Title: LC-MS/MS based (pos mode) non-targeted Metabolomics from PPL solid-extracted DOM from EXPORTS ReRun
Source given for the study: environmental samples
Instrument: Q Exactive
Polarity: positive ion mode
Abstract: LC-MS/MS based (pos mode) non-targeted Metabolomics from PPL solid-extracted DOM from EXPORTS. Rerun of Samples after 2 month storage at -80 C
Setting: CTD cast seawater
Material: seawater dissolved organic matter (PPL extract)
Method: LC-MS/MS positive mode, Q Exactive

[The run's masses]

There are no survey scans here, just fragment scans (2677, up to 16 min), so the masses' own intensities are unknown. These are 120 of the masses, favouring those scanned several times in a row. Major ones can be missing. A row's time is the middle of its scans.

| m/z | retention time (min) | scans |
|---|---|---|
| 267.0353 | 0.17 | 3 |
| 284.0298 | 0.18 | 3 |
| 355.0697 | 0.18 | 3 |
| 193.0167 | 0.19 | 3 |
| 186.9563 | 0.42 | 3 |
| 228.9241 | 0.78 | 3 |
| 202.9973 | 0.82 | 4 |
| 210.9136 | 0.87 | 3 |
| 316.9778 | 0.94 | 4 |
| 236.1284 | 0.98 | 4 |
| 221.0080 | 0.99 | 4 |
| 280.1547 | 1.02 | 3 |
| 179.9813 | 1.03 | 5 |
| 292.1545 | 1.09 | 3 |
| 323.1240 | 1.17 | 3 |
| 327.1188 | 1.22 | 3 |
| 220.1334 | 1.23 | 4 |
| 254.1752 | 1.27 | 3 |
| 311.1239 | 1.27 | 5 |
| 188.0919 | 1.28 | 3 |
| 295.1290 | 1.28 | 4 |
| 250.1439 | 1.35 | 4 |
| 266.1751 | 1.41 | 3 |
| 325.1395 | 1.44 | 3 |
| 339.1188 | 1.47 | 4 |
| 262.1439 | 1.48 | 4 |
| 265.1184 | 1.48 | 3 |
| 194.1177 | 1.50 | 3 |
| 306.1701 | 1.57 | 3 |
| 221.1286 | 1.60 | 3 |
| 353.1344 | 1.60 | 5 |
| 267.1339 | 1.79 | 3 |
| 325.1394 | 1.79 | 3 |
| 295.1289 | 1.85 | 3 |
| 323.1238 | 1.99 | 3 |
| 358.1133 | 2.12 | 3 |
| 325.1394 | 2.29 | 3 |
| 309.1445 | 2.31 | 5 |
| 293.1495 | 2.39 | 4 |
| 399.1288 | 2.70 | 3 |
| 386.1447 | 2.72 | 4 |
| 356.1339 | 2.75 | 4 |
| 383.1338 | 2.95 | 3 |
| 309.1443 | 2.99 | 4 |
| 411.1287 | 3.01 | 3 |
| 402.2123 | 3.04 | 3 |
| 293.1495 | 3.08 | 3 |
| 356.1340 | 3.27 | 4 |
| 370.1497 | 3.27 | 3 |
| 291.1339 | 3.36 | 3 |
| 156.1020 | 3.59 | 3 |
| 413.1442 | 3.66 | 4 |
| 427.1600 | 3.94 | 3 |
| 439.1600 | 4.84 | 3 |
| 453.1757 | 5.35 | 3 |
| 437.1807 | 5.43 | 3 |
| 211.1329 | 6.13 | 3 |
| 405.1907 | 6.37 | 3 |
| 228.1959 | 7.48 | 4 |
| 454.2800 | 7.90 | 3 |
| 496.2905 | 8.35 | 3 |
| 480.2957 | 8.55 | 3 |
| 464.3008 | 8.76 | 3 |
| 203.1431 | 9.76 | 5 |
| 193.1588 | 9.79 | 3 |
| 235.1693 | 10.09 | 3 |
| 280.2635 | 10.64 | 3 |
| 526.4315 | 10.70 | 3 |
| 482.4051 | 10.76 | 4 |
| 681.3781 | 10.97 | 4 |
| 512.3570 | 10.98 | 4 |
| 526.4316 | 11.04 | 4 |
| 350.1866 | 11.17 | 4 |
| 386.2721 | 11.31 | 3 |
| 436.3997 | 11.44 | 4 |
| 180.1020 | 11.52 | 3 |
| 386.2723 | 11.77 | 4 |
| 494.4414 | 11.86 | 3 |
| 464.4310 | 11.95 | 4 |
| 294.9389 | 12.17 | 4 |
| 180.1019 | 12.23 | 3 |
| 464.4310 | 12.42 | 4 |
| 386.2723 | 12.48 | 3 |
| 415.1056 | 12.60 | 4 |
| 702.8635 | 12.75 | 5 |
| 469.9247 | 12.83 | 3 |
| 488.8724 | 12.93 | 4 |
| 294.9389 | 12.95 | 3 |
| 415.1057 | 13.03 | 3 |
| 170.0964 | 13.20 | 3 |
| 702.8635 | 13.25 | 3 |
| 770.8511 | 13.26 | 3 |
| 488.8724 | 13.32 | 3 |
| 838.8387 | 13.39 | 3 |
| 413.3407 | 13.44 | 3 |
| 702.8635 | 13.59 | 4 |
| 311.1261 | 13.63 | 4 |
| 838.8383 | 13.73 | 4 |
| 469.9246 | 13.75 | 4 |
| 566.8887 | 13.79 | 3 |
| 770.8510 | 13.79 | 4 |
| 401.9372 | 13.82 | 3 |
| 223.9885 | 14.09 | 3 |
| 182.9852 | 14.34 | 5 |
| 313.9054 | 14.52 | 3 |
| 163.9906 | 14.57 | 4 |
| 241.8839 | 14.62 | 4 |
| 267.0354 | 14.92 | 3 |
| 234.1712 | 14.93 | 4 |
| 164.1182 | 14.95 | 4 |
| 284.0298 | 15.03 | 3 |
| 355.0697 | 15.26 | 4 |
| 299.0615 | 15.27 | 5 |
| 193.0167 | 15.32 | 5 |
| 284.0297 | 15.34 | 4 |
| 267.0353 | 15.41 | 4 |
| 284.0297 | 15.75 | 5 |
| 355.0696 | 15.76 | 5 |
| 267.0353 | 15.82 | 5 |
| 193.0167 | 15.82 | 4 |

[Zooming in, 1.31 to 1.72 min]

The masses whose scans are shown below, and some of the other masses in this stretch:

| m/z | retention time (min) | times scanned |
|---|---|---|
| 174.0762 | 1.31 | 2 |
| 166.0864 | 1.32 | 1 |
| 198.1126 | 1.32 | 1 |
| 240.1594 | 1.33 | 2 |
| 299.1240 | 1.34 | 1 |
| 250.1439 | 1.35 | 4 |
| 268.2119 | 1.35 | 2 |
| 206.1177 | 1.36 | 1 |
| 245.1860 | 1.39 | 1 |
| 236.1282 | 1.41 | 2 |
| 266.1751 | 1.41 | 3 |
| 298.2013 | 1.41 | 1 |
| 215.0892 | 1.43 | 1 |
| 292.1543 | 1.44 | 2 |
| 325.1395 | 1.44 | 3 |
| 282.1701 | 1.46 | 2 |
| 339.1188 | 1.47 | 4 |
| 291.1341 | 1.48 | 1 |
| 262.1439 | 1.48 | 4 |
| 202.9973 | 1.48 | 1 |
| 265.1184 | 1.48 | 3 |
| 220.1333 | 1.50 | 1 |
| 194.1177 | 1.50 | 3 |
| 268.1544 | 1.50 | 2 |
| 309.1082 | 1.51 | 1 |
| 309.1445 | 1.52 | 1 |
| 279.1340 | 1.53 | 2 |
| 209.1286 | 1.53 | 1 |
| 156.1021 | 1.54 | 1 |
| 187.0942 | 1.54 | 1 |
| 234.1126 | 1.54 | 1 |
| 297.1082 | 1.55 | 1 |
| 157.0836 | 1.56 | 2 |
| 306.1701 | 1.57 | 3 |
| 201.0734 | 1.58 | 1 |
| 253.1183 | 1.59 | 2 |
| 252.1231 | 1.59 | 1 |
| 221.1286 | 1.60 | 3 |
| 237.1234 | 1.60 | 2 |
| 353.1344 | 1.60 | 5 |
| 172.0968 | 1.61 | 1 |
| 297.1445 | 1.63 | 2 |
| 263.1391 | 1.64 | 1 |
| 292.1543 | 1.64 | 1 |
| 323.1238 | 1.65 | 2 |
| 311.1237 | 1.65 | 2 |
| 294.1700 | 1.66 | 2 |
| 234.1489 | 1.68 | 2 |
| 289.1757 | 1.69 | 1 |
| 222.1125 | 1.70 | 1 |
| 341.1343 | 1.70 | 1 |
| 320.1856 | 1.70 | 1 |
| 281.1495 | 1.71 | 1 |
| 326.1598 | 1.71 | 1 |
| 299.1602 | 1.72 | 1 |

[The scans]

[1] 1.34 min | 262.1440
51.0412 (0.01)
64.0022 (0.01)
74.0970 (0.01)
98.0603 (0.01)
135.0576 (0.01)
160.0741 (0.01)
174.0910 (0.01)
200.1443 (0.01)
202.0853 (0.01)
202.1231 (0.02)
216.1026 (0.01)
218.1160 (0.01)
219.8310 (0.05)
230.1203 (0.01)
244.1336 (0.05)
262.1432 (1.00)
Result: Best ion formula, uncertain: C15H20NO3+.
Peak assignments: 262.1432 C15H20NO3+ precursor; 244.1336 C15H18NO2+ (loss of H2O); 216.1026 C13H14NO2+ (loss of C2H6O); 202.1231 C13H16NO+ (loss of C2H4O2); 200.1443 C14H18N+ (loss of CH2O3); 174.0910 C11H12NO+ (loss of C4H8O2); 98.0603 C5H8NO+; 74.0970 C4H12N+

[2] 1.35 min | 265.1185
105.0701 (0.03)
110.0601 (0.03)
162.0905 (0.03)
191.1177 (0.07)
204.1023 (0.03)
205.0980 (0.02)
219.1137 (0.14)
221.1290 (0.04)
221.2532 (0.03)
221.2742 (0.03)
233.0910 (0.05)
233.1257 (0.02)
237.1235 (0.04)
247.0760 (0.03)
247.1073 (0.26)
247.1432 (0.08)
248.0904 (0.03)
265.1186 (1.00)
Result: Ion formula C13H17N2O4+; adduct and structure open.

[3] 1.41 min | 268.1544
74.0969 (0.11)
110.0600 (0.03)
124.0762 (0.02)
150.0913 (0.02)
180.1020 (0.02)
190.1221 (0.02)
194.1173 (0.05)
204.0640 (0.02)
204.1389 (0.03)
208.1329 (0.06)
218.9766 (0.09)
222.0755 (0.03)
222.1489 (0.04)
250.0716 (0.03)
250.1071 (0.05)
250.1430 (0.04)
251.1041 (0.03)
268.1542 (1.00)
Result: Ion formula C14H22NO4+; adduct and structure open.

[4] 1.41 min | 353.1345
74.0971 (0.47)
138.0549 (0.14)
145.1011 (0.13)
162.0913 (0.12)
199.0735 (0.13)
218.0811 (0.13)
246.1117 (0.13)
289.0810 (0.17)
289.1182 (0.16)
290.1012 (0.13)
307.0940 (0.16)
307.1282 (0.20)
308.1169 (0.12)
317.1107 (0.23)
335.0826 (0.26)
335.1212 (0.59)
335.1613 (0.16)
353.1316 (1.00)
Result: Precursor loses C2H6O to 307.0940, CH2O2 + H2O to 289.1182. Low-mass fragments fit 74.0971 C4H12N+.

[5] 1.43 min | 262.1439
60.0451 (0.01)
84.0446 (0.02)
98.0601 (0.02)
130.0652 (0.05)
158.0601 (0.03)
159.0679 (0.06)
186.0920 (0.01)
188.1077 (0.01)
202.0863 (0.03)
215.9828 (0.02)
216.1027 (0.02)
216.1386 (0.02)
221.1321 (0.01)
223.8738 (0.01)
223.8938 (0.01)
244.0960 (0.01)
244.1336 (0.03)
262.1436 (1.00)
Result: Ion formula C15H20NO3+; adduct and structure open.
Peak assignments: 262.1436 C15H20NO3+ precursor; 244.1336 C15H18NO2+ (loss of H2O); 216.1386 C14H18NO+ (loss of CH2O2); 216.1027 C13H14NO2+ (loss of C2H6O); 202.0863 C12H12NO2+ (loss of C3H8O); 188.1077 C12H14NO+ (loss of C3H6O2); 186.0920 C12H12NO+ (loss of C3H8O2); 159.0679 C10H9NO+•; 158.0601 C10H8NO+; 130.0652 C9H8N+; 98.0601 C5H8NO+; 84.0446 C4H6NO+; 60.0451 C2H6NO+

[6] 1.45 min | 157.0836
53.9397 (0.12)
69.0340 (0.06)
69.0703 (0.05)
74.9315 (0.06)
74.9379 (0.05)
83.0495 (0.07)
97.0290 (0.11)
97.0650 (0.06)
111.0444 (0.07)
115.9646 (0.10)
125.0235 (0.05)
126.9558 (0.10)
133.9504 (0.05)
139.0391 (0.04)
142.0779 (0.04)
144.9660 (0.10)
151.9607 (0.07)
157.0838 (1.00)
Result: Low-mass fragments fit 111.0444 C6H7O2+, 97.0290 C5H5O2+, 83.0495 C5H7O+.

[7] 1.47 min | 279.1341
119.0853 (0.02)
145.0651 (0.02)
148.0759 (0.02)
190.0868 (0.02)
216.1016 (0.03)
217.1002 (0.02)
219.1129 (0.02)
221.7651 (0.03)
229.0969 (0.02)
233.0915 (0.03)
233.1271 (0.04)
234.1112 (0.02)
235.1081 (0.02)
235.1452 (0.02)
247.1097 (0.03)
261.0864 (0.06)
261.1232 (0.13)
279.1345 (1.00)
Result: Best ion formula, uncertain: C14H19N2O4+.
Peak assignments: 279.1345 C14H19N2O4+ precursor; 261.1232 C14H17N2O3+ (loss of H2O); 235.1452 C13H19N2O2+ (loss of CO2); 235.1081 C12H15N2O3+ (loss of C2H4O); 229.0969 C13H13N2O2+; 219.1129 C12H15N2O2+ (loss of C2H4O2); 216.1016 C13H14NO2+ (loss of CH5NO2); 190.0868 C11H12NO2+ (loss of C3H7NO2); 148.0759 C9H10NO+; 145.0651 C10H9O+; 119.0853 C9H11+

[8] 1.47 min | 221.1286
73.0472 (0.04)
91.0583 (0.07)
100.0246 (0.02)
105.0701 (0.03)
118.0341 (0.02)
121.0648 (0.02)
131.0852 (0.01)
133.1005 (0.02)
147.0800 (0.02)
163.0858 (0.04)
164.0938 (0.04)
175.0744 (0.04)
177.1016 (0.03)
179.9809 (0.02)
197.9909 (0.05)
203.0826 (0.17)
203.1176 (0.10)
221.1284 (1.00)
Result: Best ion formula, uncertain: C12H17N2O2+.

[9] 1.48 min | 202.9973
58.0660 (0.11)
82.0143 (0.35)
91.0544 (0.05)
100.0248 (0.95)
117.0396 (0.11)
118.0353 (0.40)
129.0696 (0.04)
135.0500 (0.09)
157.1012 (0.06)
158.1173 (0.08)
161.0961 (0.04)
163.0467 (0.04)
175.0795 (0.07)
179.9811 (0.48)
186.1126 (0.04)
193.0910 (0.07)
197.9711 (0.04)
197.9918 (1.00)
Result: Likely magnesium adduct ion: MgC4H7N2O4S+.

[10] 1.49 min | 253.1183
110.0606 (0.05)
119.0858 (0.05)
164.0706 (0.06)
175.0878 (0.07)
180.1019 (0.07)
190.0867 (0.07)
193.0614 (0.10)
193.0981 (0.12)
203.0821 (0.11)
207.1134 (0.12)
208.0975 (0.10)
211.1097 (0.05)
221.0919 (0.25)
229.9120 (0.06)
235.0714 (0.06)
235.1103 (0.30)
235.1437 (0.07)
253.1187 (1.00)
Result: Ion C12H17N2O4+, likely [M+H]+ of C12H16N2O4; structure open.
Peak assignments: 253.1187 C12H17N2O4+ precursor; 221.0919 C11H13N2O3+ (loss of CH4O); 208.0975 C11H14NO3+ (loss of CH3NO); 207.1134 C11H15N2O2+ (loss of CH2O2); 203.0821 C11H11N2O2+; 193.0981 C10H13N2O2+ (loss of C2H4O2); 193.0614 C9H9N2O3+ (loss of C3H8O); 190.0867 C11H12NO2+ (loss of CH5NO2); 180.1019 C10H14NO2+ (loss of C2H3NO2); 175.0878 C10H11N2O+ (loss of C2H6O3); 164.0706 C9H10NO2+ (loss of C3H7NO2); 119.0858 C9H11+; 110.0606 C6H8NO+

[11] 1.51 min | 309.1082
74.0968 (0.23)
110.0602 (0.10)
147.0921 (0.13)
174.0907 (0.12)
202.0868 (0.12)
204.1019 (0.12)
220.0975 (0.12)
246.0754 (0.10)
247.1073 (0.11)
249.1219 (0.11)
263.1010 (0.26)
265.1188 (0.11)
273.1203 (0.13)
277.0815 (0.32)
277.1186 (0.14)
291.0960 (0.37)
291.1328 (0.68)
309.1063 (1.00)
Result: Ion formula C14H17N2O6+; adduct and structure open. This scan alone may not settle the call.

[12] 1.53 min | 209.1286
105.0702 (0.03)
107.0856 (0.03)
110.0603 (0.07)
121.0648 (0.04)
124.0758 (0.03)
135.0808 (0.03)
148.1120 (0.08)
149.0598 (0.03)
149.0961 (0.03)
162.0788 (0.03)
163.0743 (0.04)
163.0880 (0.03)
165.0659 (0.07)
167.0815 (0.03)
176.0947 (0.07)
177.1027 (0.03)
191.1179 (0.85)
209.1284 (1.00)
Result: Ion formula C11H17N2O2+; adduct and structure open.
Peak assignments: 209.1284 C11H17N2O2+ precursor; 191.1179 C11H15N2O+ (loss of H2O); 165.0659 C8H9N2O2+ (loss of C3H8); 148.1120 C10H14N+ (loss of CH3NO2); 135.0808 C9H11O+ (loss of C2H6N2O); 121.0648 C8H9O+ (loss of C3H8N2O); 110.0603 C6H8NO+ (loss of C5H9NO)

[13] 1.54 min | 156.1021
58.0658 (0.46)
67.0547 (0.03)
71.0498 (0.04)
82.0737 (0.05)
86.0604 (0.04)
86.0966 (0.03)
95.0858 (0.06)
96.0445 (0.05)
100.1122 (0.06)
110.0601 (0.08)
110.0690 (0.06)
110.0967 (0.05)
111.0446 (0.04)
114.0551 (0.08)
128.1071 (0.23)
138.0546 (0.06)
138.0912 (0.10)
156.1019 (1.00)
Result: Ion formula C8H14NO2+; adduct and structure open.
Peak assignments: 156.1019 C8H14NO2+ precursor; 138.0912 C8H12NO+ (loss of H2O); 128.1071 C7H14NO+ (loss of CO); 114.0551 C5H8NO2+ (loss of C3H6); 111.0446 C6H7O2+ (loss of C2H7N); 110.0967 C7H12N+ (loss of CH2O2); 110.0601 C6H8NO+ (loss of C2H6O); 100.1122 C6H14N+ (loss of C2O2); 96.0445 C5H6NO+ (loss of C3H8O); 95.0858 C7H11+ (loss of CH3NO2); 86.0966 C5H12N+ (loss of C3H2O2); 86.0604 C4H8NO+ (loss of C4H6O); 71.0498 C4H7O+ (loss of C4H7NO); 67.0547 C5H7+ (loss of C3H7NO2); 58.0658 C3H8N+ (loss of C5H6O2)

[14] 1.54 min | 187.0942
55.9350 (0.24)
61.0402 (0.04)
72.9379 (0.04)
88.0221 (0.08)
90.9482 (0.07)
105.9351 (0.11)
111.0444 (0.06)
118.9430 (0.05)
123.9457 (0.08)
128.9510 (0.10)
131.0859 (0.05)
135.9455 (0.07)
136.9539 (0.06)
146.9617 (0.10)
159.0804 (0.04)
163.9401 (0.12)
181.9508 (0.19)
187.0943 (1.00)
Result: Ion formula C7H16NaO4+; adduct and structure open. This ion alone may not settle the call.

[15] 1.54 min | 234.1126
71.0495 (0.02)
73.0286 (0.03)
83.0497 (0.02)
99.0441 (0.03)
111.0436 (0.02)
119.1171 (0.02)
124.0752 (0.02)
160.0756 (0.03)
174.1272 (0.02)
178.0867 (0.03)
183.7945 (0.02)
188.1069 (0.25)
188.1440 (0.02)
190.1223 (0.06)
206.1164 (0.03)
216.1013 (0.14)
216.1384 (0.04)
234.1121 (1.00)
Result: Ion formula C13H16NO3+; adduct and structure open.
Peak assignments: 234.1121 C13H16NO3+ precursor; 190.1223 C12H16NO+ (loss of CO2); 188.1069 C12H14NO+ (loss of CH2O2); 178.0867 C10H12NO2+ (loss of C3H4O); 160.0756 C10H10NO+ (loss of C3H6O2); 124.0752 C7H10NO+; 111.0436 C6H7O2+; 99.0441 C5H7O2+; 83.0497 C5H7O+; 73.0286 C3H5O2+; 71.0495 C4H7O+

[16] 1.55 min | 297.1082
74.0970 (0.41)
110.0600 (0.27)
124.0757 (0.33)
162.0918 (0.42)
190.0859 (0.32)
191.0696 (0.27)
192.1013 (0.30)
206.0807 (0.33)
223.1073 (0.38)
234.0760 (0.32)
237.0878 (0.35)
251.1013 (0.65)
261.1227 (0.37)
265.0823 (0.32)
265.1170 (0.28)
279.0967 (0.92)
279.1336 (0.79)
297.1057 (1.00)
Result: Ion formula C13H17N2O6+; adduct and structure open. This scan alone may not settle the call.

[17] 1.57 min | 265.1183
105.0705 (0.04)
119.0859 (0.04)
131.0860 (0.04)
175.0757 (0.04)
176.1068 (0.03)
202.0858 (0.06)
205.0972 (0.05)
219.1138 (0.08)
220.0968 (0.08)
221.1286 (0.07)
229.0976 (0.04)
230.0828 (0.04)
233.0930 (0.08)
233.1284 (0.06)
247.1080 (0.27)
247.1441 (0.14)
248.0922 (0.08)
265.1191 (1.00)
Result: Ion formula C13H17N2O4+; adduct and structure open.
Peak assignments: 265.1191 C13H17N2O4+ precursor; 248.0922 C13H14NO4+ (loss of NH3); 247.1080 C13H15N2O3+ (loss of H2O); 233.0930 C12H13N2O3+ (loss of CH4O); 230.0828 C13H12NO3+ (loss of H2O + NH3); 229.0976 C13H13N2O2+ (loss of 2 H2O); 221.1286 C12H17N2O2+ (loss of CO2); 220.0968 C12H14NO3+ (loss of CH3NO); 219.1138 C12H15N2O2+ (loss of CH2O2); 205.0972 C11H13N2O2+ (loss of C2H4O2); 176.1068 C11H14NO+ (loss of C2H3NO3); 175.0757 C11H11O2+ (loss of C2H6N2O2); 131.0860 C10H11+; 119.0859 C9H11+; 105.0705 C8H9+

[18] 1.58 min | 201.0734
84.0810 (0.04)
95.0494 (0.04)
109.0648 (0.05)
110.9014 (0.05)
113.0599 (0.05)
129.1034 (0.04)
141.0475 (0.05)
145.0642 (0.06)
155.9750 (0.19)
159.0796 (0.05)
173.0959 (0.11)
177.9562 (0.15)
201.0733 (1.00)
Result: Likely inorganic or metal-containing ion. This scan alone may not settle the call.

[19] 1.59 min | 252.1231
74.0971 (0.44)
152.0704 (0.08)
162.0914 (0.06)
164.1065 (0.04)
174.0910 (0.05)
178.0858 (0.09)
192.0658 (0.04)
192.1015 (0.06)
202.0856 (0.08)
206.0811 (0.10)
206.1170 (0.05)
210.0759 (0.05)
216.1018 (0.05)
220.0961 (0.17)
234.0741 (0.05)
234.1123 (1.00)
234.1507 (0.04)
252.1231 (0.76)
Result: Ion C13H18NO4+, likely [M+H]+ of C13H17NO4; structure open.
Peak assignments: 252.1231 C13H18NO4+ precursor; 234.1123 C13H16NO3+ (loss of H2O); 216.1018 C13H14NO2+ (loss of 2 H2O); 210.0759 C10H12NO4+ (loss of C3H6); 206.0811 C11H12NO3+ (loss of C2H6O); 192.1015 C11H14NO2+ (loss of C2H4O2); 178.0858 C10H12NO2+ (loss of C3H6O2); 174.0910 C11H12NO+ (loss of C2H6O3); 164.1065 C10H14NO+ (loss of C3H4O3); 162.0914 C10H12NO+ (loss of C3H6O3); 152.0704 C8H10NO2+; 74.0971 C4H12N+

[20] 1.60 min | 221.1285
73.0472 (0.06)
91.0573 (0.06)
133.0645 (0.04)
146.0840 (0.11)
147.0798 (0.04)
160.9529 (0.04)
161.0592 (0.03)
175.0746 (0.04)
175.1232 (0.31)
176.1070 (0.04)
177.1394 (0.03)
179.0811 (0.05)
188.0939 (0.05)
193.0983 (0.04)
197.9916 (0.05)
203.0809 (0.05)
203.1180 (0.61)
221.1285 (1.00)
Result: Ion C12H17N2O2+, likely [M+H]+ of C12H16N2O2; structure open.
Peak assignments: 221.1285 C12H17N2O2+ precursor; 203.1180 C12H15N2O+ (loss of H2O); 193.0983 C10H13N2O2+ (loss of C2H4); 179.0811 C9H11N2O2+ (loss of C3H6); 177.1394 C11H17N2+ (loss of CO2); 176.1070 C11H14NO+ (loss of CH3NO); 175.1232 C11H15N2+ (loss of CH2O2); 146.0840 C9H10N2+•; 133.0645 C9H9O+ (loss of C3H8N2O)

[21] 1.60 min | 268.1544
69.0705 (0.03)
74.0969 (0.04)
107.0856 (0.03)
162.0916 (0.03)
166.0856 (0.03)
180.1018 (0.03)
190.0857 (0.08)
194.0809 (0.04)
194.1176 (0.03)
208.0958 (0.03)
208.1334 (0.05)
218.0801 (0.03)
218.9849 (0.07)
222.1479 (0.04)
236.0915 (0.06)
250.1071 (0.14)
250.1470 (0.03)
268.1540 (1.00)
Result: Ion C14H22NO4+, likely [M+H]+ of C14H21NO4; structure open.

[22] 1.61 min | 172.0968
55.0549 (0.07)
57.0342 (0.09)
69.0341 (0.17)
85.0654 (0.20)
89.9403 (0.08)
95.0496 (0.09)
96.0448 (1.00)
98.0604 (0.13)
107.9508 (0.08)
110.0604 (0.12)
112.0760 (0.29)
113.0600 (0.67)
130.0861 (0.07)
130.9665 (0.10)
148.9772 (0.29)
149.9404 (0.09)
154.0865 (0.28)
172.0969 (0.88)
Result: Ion formula C8H14NO3+; adduct and structure open.
Peak assignments: 172.0969 C8H14NO3+ precursor; 154.0865 C8H12NO2+ (loss of H2O); 130.0861 C6H12NO2+ (loss of C2H2O); 113.0600 C6H9O2+ (loss of C2H5NO); 112.0760 C6H10NO+ (loss of C2H4O2); 110.0604 C6H8NO+ (loss of C2H6O2); 98.0604 C5H8NO+ (loss of C3H6O2); 96.0448 C5H6NO+ (loss of C3H8O2); 95.0496 C6H7O+ (loss of C2H7NO2); 85.0654 C5H9O+ (loss of C3H5NO2); 69.0341 C4H5O+; 57.0342 C3H5O+; 55.0549 C4H7+

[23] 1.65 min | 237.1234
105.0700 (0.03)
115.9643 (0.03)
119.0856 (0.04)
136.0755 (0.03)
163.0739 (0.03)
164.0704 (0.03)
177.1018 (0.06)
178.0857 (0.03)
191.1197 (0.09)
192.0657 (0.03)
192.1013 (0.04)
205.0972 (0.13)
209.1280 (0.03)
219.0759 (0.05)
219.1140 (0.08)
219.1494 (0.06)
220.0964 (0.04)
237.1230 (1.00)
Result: Ion formula C12H17N2O3+; adduct and structure open. This scan alone may not settle the call.
Structure candidates for C12H16N2O3 [M+H]+, most likely first: Cyclobarbital, CCC1(C2=CCCCC2)C(=O)NC(=O)NC1=O: 33%; something else: 67%
Peak assignments: 237.1230 C12H17N2O3+ precursor; 219.1140 C12H15N2O2+ (loss of H2O); 205.0972 C11H13N2O2+ (loss of CH4O); 192.0657 C10H10NO3+ (loss of C2H7N); 177.1018 C10H13N2O+ (loss of C2H4O2); 164.0704 C9H10NO2+ (loss of C3H7NO); 136.0755 C8H10NO+; 119.0856 C9H11+; 105.0700 C8H9+

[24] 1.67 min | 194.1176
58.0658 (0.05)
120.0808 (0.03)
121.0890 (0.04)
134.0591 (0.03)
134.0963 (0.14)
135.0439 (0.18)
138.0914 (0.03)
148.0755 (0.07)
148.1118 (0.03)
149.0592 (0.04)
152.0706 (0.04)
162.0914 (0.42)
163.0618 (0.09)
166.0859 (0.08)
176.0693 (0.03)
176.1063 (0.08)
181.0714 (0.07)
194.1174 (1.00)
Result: Ion formula C11H16NO2+; adduct and structure open.
Peak assignments: 194.1174 C11H16NO2+ precursor; 166.0859 C9H12NO2+ (loss of C2H4); 162.0914 C10H12NO+ (loss of CH4O); 152.0706 C8H10NO2+ (loss of C3H6); 149.0592 C9H9O2+ (loss of C2H7N); 148.1118 C10H14N+ (loss of CH2O2); 148.0755 C9H10NO+ (loss of C2H6O); 138.0914 C8H12NO+ (loss of C3H4O); 135.0439 C8H7O2+ (loss of C3H9N); 134.0963 C9H12N+ (loss of C2H4O2); 121.0890 C8H11N+•; 120.0808 C8H10N+ (loss of C3H6O2); 58.0658 C3H8N+

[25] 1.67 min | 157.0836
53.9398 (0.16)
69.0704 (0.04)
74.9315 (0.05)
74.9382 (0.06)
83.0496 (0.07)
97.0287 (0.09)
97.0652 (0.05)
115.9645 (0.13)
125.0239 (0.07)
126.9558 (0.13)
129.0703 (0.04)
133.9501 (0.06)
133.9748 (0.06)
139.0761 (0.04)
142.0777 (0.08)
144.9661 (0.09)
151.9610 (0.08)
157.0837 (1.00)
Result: Low-mass fragments fit 97.0287 C5H5O2+, 83.0496 C5H7O+.

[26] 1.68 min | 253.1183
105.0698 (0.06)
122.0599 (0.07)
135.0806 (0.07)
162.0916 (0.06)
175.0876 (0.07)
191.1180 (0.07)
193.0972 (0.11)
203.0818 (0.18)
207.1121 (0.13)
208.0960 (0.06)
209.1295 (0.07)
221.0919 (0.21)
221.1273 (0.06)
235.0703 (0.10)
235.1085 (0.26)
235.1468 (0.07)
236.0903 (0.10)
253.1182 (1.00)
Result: Ion C12H17N2O4+, likely [M+H]+ of C12H16N2O4; structure open.
Peak assignments: 253.1182 C12H17N2O4+ precursor; 235.1085 C12H15N2O3+ (loss of H2O); 221.0919 C11H13N2O3+ (loss of CH4O); 209.1295 C11H17N2O2+ (loss of CO2); 203.0818 C11H11N2O2+; 193.0972 C10H13N2O2+ (loss of C2H4O2); 191.1180 C11H15N2O+ (loss of CH2O3); 175.0876 C10H11N2O+ (loss of C2H6O3); 162.0916 C10H12NO+ (loss of C2H5NO3); 135.0806 C9H11O+; 122.0599 C7H8NO+; 105.0698 C8H9+

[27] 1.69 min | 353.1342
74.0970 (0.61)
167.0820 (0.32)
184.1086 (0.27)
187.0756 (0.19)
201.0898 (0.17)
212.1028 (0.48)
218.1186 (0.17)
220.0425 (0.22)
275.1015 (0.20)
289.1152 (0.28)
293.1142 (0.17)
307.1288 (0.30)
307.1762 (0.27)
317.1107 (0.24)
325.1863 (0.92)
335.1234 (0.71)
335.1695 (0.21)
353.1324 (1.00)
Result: Best ion formula, uncertain: C16H21N2O7+. This scan alone may not settle the call.

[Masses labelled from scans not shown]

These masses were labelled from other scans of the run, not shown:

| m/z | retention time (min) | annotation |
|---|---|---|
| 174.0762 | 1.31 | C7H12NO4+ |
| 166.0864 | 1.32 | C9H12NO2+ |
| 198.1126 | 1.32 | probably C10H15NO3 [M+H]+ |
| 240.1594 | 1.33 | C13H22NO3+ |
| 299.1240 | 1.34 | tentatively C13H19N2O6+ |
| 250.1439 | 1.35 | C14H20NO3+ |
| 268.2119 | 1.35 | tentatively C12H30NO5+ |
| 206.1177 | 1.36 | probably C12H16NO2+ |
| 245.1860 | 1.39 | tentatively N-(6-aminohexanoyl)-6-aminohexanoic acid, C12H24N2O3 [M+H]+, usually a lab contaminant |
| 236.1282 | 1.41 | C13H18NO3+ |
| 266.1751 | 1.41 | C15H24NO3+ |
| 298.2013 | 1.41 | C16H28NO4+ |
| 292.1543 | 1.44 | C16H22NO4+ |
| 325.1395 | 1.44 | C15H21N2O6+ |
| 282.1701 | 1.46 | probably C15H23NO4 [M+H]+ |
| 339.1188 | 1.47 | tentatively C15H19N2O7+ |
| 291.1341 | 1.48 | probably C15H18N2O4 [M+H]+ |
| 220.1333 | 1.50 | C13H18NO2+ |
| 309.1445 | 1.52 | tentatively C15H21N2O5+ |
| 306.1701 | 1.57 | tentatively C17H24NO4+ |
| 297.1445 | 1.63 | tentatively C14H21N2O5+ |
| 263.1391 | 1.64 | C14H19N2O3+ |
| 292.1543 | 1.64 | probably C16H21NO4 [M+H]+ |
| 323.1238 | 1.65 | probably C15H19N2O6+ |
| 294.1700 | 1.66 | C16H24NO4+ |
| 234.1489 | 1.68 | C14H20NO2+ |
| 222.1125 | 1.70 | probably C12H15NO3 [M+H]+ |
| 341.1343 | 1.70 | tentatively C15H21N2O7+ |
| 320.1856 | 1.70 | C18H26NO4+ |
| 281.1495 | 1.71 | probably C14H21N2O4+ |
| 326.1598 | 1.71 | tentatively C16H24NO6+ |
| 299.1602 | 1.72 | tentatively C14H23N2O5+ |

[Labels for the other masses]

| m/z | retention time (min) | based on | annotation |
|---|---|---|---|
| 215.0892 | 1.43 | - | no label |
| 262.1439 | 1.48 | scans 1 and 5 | tentatively C15H20NO3+ |
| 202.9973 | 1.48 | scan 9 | probably a magnesium adduct ion |
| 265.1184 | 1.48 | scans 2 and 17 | probably C13H17N2O4+ |
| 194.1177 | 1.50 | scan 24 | C11H16NO2+ |
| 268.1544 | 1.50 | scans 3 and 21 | probably C14H21NO4 [M+H]+ |
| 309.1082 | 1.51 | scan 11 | probably C14H17N2O6+ |
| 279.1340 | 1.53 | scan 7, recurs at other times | tentatively C14H19N2O4+ (perhaps background, or a peak's tail) |
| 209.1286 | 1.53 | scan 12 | C11H17N2O2+ |
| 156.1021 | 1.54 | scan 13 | C8H14NO2+ |
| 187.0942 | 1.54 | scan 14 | probably C7H16NaO4+ |
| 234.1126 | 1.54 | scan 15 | C13H16NO3+ |
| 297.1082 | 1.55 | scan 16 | probably C13H17N2O6+ |
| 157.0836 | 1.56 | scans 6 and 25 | no label |
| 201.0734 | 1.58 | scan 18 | probably an inorganic or metal-containing ion |
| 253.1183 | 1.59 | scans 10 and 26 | probably C12H16N2O4 [M+H]+ |
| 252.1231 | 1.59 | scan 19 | probably C13H17NO4 [M+H]+ |
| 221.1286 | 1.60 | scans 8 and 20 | probably C12H16N2O2 [M+H]+ |
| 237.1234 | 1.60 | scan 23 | probably C12H17N2O3+ |
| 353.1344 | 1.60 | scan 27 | tentatively C16H21N2O7+ |
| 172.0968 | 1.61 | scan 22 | C8H14NO3+ |
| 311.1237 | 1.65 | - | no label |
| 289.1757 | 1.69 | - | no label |